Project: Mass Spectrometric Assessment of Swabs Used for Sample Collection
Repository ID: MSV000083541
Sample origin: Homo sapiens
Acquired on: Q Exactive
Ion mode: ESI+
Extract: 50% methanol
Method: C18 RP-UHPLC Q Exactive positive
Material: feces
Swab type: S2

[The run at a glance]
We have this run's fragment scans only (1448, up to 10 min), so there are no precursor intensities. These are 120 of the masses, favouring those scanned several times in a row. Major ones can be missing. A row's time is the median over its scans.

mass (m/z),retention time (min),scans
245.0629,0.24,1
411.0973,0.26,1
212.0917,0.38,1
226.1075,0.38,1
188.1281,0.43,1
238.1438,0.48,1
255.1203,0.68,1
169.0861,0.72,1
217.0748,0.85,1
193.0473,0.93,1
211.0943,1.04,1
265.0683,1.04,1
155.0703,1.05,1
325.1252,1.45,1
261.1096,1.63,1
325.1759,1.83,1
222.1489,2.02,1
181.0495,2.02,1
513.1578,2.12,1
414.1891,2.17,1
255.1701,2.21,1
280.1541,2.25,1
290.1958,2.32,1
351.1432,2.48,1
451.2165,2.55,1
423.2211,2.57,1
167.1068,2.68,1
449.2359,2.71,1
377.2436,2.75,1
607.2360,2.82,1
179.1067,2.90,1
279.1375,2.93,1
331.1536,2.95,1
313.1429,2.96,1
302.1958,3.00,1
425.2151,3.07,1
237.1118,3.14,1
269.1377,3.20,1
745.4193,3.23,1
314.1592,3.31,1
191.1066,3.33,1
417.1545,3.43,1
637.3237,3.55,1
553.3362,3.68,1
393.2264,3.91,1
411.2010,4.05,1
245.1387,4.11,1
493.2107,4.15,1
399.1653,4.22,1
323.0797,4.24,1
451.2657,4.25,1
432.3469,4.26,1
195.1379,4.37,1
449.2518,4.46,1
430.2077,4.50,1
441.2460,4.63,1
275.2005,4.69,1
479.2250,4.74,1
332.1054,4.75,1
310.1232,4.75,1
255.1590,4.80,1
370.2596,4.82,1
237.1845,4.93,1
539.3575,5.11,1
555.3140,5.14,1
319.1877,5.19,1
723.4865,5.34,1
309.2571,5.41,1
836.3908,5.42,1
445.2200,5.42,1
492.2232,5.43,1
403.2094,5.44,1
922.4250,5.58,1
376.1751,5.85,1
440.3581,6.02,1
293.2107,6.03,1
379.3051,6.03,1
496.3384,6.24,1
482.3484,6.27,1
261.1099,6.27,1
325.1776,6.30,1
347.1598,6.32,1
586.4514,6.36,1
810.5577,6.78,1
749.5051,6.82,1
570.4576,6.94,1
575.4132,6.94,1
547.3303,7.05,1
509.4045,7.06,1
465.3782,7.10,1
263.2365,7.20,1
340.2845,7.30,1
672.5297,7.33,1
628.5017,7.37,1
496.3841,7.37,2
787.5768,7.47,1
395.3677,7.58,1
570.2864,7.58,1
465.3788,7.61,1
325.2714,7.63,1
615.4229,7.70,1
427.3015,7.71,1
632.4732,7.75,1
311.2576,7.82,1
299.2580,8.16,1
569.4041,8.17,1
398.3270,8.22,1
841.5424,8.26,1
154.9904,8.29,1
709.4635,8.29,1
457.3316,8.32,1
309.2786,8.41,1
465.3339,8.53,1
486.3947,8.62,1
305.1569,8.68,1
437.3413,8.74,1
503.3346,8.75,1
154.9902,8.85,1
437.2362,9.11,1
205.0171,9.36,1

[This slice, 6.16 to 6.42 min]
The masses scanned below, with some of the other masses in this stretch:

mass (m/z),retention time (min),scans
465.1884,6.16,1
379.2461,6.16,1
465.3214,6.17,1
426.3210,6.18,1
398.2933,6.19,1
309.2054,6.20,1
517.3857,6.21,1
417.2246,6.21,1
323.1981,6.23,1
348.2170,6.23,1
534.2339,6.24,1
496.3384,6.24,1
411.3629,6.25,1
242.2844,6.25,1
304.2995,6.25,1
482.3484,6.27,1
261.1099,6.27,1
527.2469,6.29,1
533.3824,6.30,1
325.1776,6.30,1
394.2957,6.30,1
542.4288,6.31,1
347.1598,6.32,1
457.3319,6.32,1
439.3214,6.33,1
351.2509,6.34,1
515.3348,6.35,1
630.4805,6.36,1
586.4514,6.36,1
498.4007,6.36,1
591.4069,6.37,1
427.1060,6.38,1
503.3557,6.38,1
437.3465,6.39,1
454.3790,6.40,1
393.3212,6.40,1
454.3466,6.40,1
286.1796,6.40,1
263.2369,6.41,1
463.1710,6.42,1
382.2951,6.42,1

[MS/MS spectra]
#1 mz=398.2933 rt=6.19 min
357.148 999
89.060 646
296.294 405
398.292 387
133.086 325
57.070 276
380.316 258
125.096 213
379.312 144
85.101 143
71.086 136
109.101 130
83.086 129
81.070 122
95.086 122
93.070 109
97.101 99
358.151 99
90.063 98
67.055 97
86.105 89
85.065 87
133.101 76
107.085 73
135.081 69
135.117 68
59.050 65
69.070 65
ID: Ion formula probably C19H44NO5S+. Confidence 0.58.
Assigned peaks:
- 57.070 C4H9+
- 59.050 C3H7O+
- 67.055 C5H7+
- 69.070 C5H9+
- 71.086 C5H11+
- 81.070 C6H9+
- 83.086 C6H11+
- 85.065 C5H9O+
- 85.101 C6H13+
- 93.070 C7H9+
- 95.086 C7H11+
- 97.101 C7H13+
- 107.085 C8H11+
- 109.101 C8H13+
- 125.096 C8H13O+
- 133.101 C10H13+
- 135.081 C9H11O+
- 135.117 C10H15+
- 296.294 C19H38NO+
- 398.292 C19H44NO5S+ (precursor)

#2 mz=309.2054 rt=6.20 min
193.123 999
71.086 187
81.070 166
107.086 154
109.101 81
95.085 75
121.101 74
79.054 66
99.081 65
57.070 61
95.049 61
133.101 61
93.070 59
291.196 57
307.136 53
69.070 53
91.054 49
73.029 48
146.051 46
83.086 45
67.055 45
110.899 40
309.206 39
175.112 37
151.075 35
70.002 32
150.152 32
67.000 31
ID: A weak lead: FA 18:4;O2, C18H28O4, [M+H]+. Confidence 0.54.
Assigned peaks:
- 57.070 C4H9+
- 67.055 C5H7+
- 69.070 C5H9+
- 71.086 C5H11+
- 73.029 C3H5O2+
- 79.054 C6H7+
- 81.070 C6H9+
- 83.086 C6H11+
- 91.054 C7H7+
- 93.070 C7H9+
- 95.049 C6H7O+
- 95.085 C7H11+
- 99.081 C6H11O+
- 107.086 C8H11+
- 109.101 C8H13+
- 121.101 C9H13+
- 133.101 C10H13+
- 193.123 C12H17O2+
- 291.196 C18H27O3+ loss of H2O
- 309.206 C18H29O4+ (precursor)

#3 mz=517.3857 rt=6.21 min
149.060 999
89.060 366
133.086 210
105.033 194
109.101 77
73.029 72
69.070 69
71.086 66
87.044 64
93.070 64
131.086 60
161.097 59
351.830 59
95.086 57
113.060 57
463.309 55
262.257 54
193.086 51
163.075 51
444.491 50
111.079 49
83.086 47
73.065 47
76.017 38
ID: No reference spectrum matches. Formula: undetermined. By mass alone: 133.086 C6H13O3+, 131.086 C10H11+, 113.060 C6H9O2+, 109.101 C8H13+, 95.086 C7H11+, 93.070 C7H9+, 89.060 C4H9O2+, 87.044 C4H7O2+, 73.029 C3H5O2+, 71.086 C5H11+, 69.070 C5H9+. Commonly read as 133.086 (polyethylene glycol unit), 89.060 (polyethylene glycol unit), though other structures fit.

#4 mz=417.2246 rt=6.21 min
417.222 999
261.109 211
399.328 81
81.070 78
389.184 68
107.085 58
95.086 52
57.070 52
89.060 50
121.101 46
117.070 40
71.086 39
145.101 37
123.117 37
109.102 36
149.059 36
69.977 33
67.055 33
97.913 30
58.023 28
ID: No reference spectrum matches. Formula: undetermined. By mass alone: 145.101 C11H13+, 123.117 C9H15+, 121.101 C9H13+, 117.070 C9H9+, 109.102 C8H13+, 107.085 C8H11+, 95.086 C7H11+, 89.060 C4H9O2+, 81.070 C6H9+, 71.086 C5H11+, 67.055 C5H7+, 57.070 C4H9+. Commonly read as 89.060 (polyethylene glycol unit), though other structures fit.

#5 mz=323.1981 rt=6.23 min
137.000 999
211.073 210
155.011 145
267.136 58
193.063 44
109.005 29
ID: [M+H]+ of C15H31O5P, probably butyl 3-dibutoxyphosphorylpropanoate, CCCCOC(=O)CCP(=O)(OCCCC)OCCCC. Confidence 0.73. Class: Organic phosphonic acids and derivatives.
Assigned peaks:
- 137.000 C3H6O4P+
- 155.011 C3H8O5P+
- 193.063 C7H14O4P+
- 211.073 C7H16O5P+
- 267.136 C11H24O5P+ loss of C4H8
Ranked candidates for C15H31O5P [M+H]+:
- butyl 3-dibutoxyphosphorylpropanoate, CCCCOC(=O)CCP(=O)(OCCCC)OCCCC, p=0.73
- not listed, p=0.27

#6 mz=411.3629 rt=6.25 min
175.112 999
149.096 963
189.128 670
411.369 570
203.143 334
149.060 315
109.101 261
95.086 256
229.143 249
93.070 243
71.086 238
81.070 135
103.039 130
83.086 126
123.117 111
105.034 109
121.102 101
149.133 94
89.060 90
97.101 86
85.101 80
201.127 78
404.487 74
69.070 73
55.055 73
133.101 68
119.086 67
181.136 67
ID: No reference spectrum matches. Formula candidates: C29H47O+ 0.40. By mass alone: 149.133 C11H17+, 149.096 C10H13O+, 133.101 C10H13+, 123.117 C9H15+, 109.101 C8H13+, 103.039 C4H7O3+, 97.101 C7H13+, 95.086 C7H11+, 93.070 C7H9+, 89.060 C4H9O2+, 85.101 C6H13+, 83.086 C6H11+, 81.070 C6H9+, 71.086 C5H11+, 69.070 C5H9+, 55.055 C4H7+.

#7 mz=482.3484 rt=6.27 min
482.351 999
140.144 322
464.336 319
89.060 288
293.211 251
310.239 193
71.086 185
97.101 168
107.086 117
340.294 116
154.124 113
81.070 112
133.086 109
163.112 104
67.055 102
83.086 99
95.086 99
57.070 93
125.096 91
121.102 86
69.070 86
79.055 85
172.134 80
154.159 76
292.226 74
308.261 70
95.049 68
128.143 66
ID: Composition C27H48NO6+; not identified further. A better scan would help confirm this. Confidence 0.91.
Assigned peaks:
- 57.070 C4H9+
- 67.055 C5H7+
- 69.070 C5H9+
- 71.086 C5H11+
- 79.055 C6H7+
- 81.070 C6H9+
- 83.086 C6H11+
- 95.049 C6H7O+
- 95.086 C7H11+
- 97.101 C7H13+
- 107.086 C8H11+
- 121.102 C9H13+
- 125.096 C8H13O+
- 128.143 C8H18N+
- 140.144 C9H18N+
- 154.124 C9H16NO+
- 154.159 C10H20N+
- 163.112 C11H15O+
- 172.134 C9H18NO2+
- 292.226 C18H30NO2+
- 293.211 C18H29O3+
- 310.239 C18H32NO3+
- 464.336 C27H46NO5+ loss of H2O
- 482.351 C27H48NO6+ (precursor)

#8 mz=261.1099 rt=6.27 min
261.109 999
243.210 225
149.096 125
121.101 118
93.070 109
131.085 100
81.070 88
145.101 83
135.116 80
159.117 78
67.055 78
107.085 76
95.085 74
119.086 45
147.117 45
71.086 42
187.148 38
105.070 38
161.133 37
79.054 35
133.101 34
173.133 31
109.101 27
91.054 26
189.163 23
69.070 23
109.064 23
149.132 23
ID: Likely formula C13H18O4 ([M+Na]+, ion C13H18NaO4+). Confidence 0.75.
Assigned peaks:
- 67.055 C5H7+
- 69.070 C5H9+
- 71.086 C5H11+
- 79.054 C6H7+
- 81.070 C6H9+
- 91.054 C7H7+
- 93.070 C7H9+
- 95.085 C7H11+
- 105.070 C8H9+
- 107.085 C8H11+
- 109.064 C7H9O+
- 109.101 C8H13+
- 119.086 C9H11+
- 121.101 C9H13+
- 131.085 C10H11+
- 133.101 C10H13+
- 135.116 C10H15+
- 145.101 C11H13+
- 147.117 C11H15+
- 149.096 C10H13O+
- 149.132 C11H17+
- 159.117 C12H15+
- 261.109 C13H18NaO4+ (precursor)

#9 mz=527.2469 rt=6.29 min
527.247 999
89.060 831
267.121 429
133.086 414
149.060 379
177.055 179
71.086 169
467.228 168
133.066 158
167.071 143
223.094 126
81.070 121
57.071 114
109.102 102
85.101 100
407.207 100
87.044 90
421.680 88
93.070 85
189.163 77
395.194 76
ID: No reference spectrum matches. Formula: undetermined. Neutral losses: C2H4O2 to 467.228. By mass alone: 133.086 C6H13O3+, 109.102 C8H13+, 93.070 C7H9+, 89.060 C4H9O2+, 87.044 C4H7O2+, 85.101 C6H13+, 81.070 C6H9+, 71.086 C5H11+, 57.071 C4H9+. Commonly read as 133.086 (polyethylene glycol unit), 89.060 (polyethylene glycol unit), though other structures fit.

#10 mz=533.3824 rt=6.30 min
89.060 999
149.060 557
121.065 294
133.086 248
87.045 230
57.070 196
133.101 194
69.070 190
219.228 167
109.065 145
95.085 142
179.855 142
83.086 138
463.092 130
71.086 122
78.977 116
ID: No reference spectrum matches. Formula: undetermined. By mass alone: 133.101 C10H13+, 133.086 C6H13O3+, 121.065 C8H9O+, 109.065 C7H9O+, 95.085 C7H11+, 89.060 C4H9O2+, 87.045 C4H7O2+, 83.086 C6H11+, 71.086 C5H11+, 69.070 C5H9+, 57.070 C4H9+. Commonly read as 133.086 (polyethylene glycol unit), 89.060 (polyethylene glycol unit), though other structures fit.

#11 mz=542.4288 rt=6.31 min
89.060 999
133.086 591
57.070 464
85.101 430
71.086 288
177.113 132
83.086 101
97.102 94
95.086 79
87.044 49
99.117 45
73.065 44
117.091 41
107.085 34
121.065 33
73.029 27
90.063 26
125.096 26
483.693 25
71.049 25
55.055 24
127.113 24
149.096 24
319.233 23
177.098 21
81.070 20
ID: Tentatively CCCCCCCCCCCOCCOCCOCCOCCOCCOCCOCCOCCO or a related isomer (C27H56O9, [M+NH4]+). Confidence 0.60. Class: Organooxygen compounds.
Assigned peaks:
- 57.070 C4H9+
- 71.086 C5H11+
- 73.065 C4H9O+
- 83.086 C6H11+
- 85.101 C6H13+
- 87.044 C4H7O2+
- 89.060 C4H9O2+
- 95.086 C7H11+
- 97.102 C7H13+
- 99.117 C7H15+
- 117.091 C6H13O2+
- 133.086 C6H13O3+
- 177.113 C8H17O4+

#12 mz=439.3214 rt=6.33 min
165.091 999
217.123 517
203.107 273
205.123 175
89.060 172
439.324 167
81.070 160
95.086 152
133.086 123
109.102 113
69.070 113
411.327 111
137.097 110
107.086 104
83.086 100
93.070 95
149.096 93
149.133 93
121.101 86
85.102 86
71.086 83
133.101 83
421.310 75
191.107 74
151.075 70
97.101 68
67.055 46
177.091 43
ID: Ion formula probably C29H43O3+. Confidence 0.77. Class: Prenol lipids.
Assigned peaks:
- 67.055 C5H7+
- 69.070 C5H9+
- 71.086 C5H11+
- 81.070 C6H9+
- 83.086 C6H11+
- 85.102 C6H13+
- 93.070 C7H9+
- 95.086 C7H11+
- 97.101 C7H13+
- 107.086 C8H11+
- 109.102 C8H13+
- 121.101 C9H13+
- 133.101 C10H13+
- 137.097 C9H13O+
- 149.096 C10H13O+
- 149.133 C11H17+
- 151.075 C9H11O2+
- 165.091 C10H13O2+
- 177.091 C11H13O2+
- 191.107 C12H15O2+
- 203.107 C13H15O2+
- 205.123 C13H17O2+
- 217.123 C14H17O2+
- 411.327 C28H43O2+ loss of CO
- 421.310 C29H41O2+ loss of H2O
- 439.324 C29H43O3+ (precursor)

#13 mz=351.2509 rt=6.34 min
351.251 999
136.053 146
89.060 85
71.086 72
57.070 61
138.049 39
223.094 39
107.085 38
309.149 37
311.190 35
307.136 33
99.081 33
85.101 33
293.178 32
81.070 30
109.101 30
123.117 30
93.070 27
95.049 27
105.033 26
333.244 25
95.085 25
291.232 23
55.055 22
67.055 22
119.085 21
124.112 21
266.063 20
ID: Ion formula probably C19H36NaO4+. A better scan would help confirm this. Confidence 0.76.
Assigned peaks:
- 55.055 C4H7+
- 57.070 C4H9+
- 67.055 C5H7+
- 71.086 C5H11+
- 81.070 C6H9+
- 85.101 C6H13+
- 93.070 C7H9+
- 95.049 C6H7O+
- 95.085 C7H11+
- 99.081 C6H11O+
- 105.033 C7H5O+
- 107.085 C8H11+
- 109.101 C8H13+
- 119.085 C9H11+
- 123.117 C9H15+
- 223.094 C10H16NaO4+
- 291.232 C19H31O2+
- 351.251 C19H36NaO4+ (precursor)

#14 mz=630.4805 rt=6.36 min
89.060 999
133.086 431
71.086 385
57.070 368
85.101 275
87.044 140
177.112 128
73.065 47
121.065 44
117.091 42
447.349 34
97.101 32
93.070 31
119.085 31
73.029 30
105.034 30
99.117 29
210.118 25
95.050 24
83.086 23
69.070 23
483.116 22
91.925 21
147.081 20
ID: Tentatively CCCCCCCCCCCOCCOCCOCCOCCOCCOCCOCCOCCOCCOCCO or a related isomer (C31H64O11, [M+NH4]+). Confidence 0.60. Class: Organooxygen compounds.
Assigned peaks:
- 57.070 C4H9+
- 71.086 C5H11+
- 73.065 C4H9O+
- 85.101 C6H13+
- 87.044 C4H7O2+
- 89.060 C4H9O2+
- 117.091 C6H13O2+
- 121.065 C8H9O+
- 133.086 C6H13O3+
- 177.112 C8H17O4+

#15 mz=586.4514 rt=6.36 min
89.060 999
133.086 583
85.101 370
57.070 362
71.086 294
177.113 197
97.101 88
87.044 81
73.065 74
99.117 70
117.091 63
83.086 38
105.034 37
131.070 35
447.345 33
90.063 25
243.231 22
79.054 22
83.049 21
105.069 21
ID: Tentatively CCCCCCCCCCCOCCOCCOCCOCCOCCOCCOCCOCCOCCO or a related isomer (C29H60O10, [M+NH4]+). Confidence 0.61. Class: Organooxygen compounds.
Assigned peaks:
- 57.070 C4H9+
- 71.086 C5H11+
- 73.065 C4H9O+
- 85.101 C6H13+
- 87.044 C4H7O2+
- 89.060 C4H9O2+
- 97.101 C7H13+
- 99.117 C7H15+
- 117.091 C6H13O2+
- 133.086 C6H13O3+
- 177.113 C8H17O4+

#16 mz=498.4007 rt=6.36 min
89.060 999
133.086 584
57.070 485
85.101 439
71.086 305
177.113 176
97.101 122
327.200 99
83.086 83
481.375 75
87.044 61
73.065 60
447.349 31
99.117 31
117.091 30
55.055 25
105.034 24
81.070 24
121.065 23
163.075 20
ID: Tentatively CCCCCCCCCCCOCCOCCOCCOCCOCCOCCOCCO or a related isomer (C25H52O8, [M+NH4]+). Confidence 0.52. Class: Organooxygen compounds.
Assigned peaks:
- 57.070 C4H9+
- 71.086 C5H11+
- 73.065 C4H9O+
- 83.086 C6H11+
- 85.101 C6H13+
- 87.044 C4H7O2+
- 89.060 C4H9O2+
- 97.101 C7H13+
- 133.086 C6H13O3+
- 177.113 C8H17O4+
- 327.200 C14H31O8+
- 481.375 C25H53O8+ loss of NH3

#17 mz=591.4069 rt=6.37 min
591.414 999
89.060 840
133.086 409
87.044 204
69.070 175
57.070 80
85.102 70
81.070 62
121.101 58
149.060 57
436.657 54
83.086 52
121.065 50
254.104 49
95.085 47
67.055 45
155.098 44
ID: Comes out with scan 15, and together they fit one molecule, C29H60O10, as [M+NH4]+ there and [M+Na]+ here. Going by this scan only: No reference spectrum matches. Formula: undetermined. By mass alone: 121.101 C9H13+, 121.065 C8H9O+, 95.085 C7H11+, 89.060 C4H9O2+, 87.044 C4H7O2+, 85.102 C6H13+, 83.086 C6H11+, 81.070 C6H9+, 69.070 C5H9+, 67.055 C5H7+, 57.070 C4H9+. Commonly read as 89.060 (polyethylene glycol unit), though other structures fit.

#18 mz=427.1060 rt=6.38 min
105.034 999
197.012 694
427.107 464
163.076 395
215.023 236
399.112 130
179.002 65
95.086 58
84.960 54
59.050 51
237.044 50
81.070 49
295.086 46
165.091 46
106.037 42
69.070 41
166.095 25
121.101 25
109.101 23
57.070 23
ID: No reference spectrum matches. Formula: undetermined. Neutral losses: CO to 399.112. By mass alone: 95.086 C7H11+, 59.050 C3H7O+.

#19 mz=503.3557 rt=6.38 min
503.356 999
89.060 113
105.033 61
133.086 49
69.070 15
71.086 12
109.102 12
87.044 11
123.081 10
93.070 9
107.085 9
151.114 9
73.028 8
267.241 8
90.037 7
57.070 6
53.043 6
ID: Comes out with scan 16, and together they fit one molecule, C25H52O8, as [M+NH4]+ there and [M+Na]+ here. So this ion is probably C25H52NaO8+.
Assigned peaks:
- 57.070 C4H9+
- 69.070 C5H9+
- 71.086 C5H11+
- 73.028 C3H5O2+
- 87.044 C4H7O2+
- 89.060 C4H9O2+
- 93.070 C7H9+
- 105.033 C7H5O+
- 107.085 C8H11+
- 109.102 C8H13+
- 123.081 C8H11O+
- 133.086 C6H13O3+
- 503.356 C25H52NaO8+ (precursor)

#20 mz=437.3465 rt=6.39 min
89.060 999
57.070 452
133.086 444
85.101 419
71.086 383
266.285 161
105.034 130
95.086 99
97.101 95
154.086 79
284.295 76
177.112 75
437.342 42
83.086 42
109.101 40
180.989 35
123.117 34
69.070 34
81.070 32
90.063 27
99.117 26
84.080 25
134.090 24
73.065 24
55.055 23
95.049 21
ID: Tentatively CCCCCCCCCCCOCCOCCOCCOCCOCCOCCO or a related isomer (C23H48O7, [M+H]+). Confidence 0.58. Class: Organooxygen compounds.
Assigned peaks:
- 57.070 C4H9+
- 71.086 C5H11+
- 83.086 C6H11+
- 85.101 C6H13+
- 89.060 C4H9O2+
- 95.086 C7H11+
- 97.101 C7H13+
- 105.034 C7H5O+
- 109.101 C8H13+
- 133.086 C6H13O3+
- 177.112 C8H17O4+

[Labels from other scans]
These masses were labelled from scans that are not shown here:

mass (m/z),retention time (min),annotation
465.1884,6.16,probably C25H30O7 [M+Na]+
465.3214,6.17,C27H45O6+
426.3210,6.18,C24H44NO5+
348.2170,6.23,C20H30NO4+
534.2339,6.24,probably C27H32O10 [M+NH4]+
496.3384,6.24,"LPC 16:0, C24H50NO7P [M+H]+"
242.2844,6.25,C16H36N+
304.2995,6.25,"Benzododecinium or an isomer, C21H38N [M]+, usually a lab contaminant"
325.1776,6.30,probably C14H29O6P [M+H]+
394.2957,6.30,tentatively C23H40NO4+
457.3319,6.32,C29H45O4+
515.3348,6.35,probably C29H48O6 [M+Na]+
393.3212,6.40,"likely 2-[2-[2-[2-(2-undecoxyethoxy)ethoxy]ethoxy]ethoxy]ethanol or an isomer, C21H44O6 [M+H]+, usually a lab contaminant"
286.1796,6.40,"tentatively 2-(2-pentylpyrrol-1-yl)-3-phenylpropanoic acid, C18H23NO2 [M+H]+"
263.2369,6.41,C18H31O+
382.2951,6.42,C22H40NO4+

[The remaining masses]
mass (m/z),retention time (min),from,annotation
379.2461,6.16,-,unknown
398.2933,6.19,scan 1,tentatively C19H44NO5S+
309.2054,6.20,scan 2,"tentatively FA 18:4;O2, C18H28O4 [M+H]+"
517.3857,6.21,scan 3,unknown
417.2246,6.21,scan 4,unknown
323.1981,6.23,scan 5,"likely butyl 3-dibutoxyphosphorylpropanoate, C15H31O5P [M+H]+, usually a lab contaminant"
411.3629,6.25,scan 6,unknown
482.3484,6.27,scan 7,probably C27H48NO6+
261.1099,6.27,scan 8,probably C13H18O4 [M+Na]+
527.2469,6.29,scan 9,unknown
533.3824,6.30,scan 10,unknown
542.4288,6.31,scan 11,"tentatively CCCCCCCCCCCOCCOCCOCCOCCOCCOCCOCCOCCO or an isomer, C27H56O9 [M+NH4]+, usually a lab contaminant"
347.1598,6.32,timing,probably [M+Na]+ of the molecule that gives 325.1776 (C14H29O6P)
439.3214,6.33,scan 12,tentatively C29H43O3+
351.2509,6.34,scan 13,tentatively C19H36NaO4+
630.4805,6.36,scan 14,"tentatively CCCCCCCCCCCOCCOCCOCCOCCOCCOCCOCCOCCOCCOCCO or an isomer, C31H64O11 [M+NH4]+, usually a lab contaminant"
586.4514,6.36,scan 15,"tentatively CCCCCCCCCCCOCCOCCOCCOCCOCCOCCOCCOCCOCCO or an isomer, C29H60O10 [M+NH4]+, usually a lab contaminant"
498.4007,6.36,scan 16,"tentatively CCCCCCCCCCCOCCOCCOCCOCCOCCOCCOCCO or an isomer, C25H52O8 [M+NH4]+, usually a lab contaminant"
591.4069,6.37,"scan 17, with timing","probably [M+Na]+ of the molecule that gives 586.4514 (tentatively CCCCCCCCCCCOCCOCCOCCOCCOCCOCCOCCOCCOCCO or an isomer), usually a lab contaminant"
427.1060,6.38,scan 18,unknown
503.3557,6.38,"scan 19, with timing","probably [M+Na]+ of the molecule that gives 498.4007 (tentatively CCCCCCCCCCCOCCOCCOCCOCCOCCOCCOCCO or an isomer), usually a lab contaminant"
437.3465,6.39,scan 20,"tentatively CCCCCCCCCCCOCCOCCOCCOCCOCCOCCO or an isomer, C23H48O7 [M+H]+, usually a lab contaminant"
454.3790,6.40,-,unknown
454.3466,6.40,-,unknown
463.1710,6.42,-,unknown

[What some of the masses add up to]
- At 6.30 min, 2 masses probably come from one molecule, C14H29O6P: 325.1776 [M+H]+ and 347.1598 [M+Na]+.
- At 6.36 min, 2 masses probably come from one molecule, tentatively CCCCCCCCCCCOCCOCCOCCOCCOCCOCCOCCOCCOCCO or an isomer (C29H60O10), usually a lab contaminant: 586.4514 [M+NH4]+ and 591.4069 [M+Na]+.
- At 6.36 min, 2 masses probably come from one molecule, tentatively CCCCCCCCCCCOCCOCCOCCOCCOCCOCCOCCO or an isomer (C25H52O8), usually a lab contaminant: 498.4007 [M+NH4]+ and 503.3557 [M+Na]+.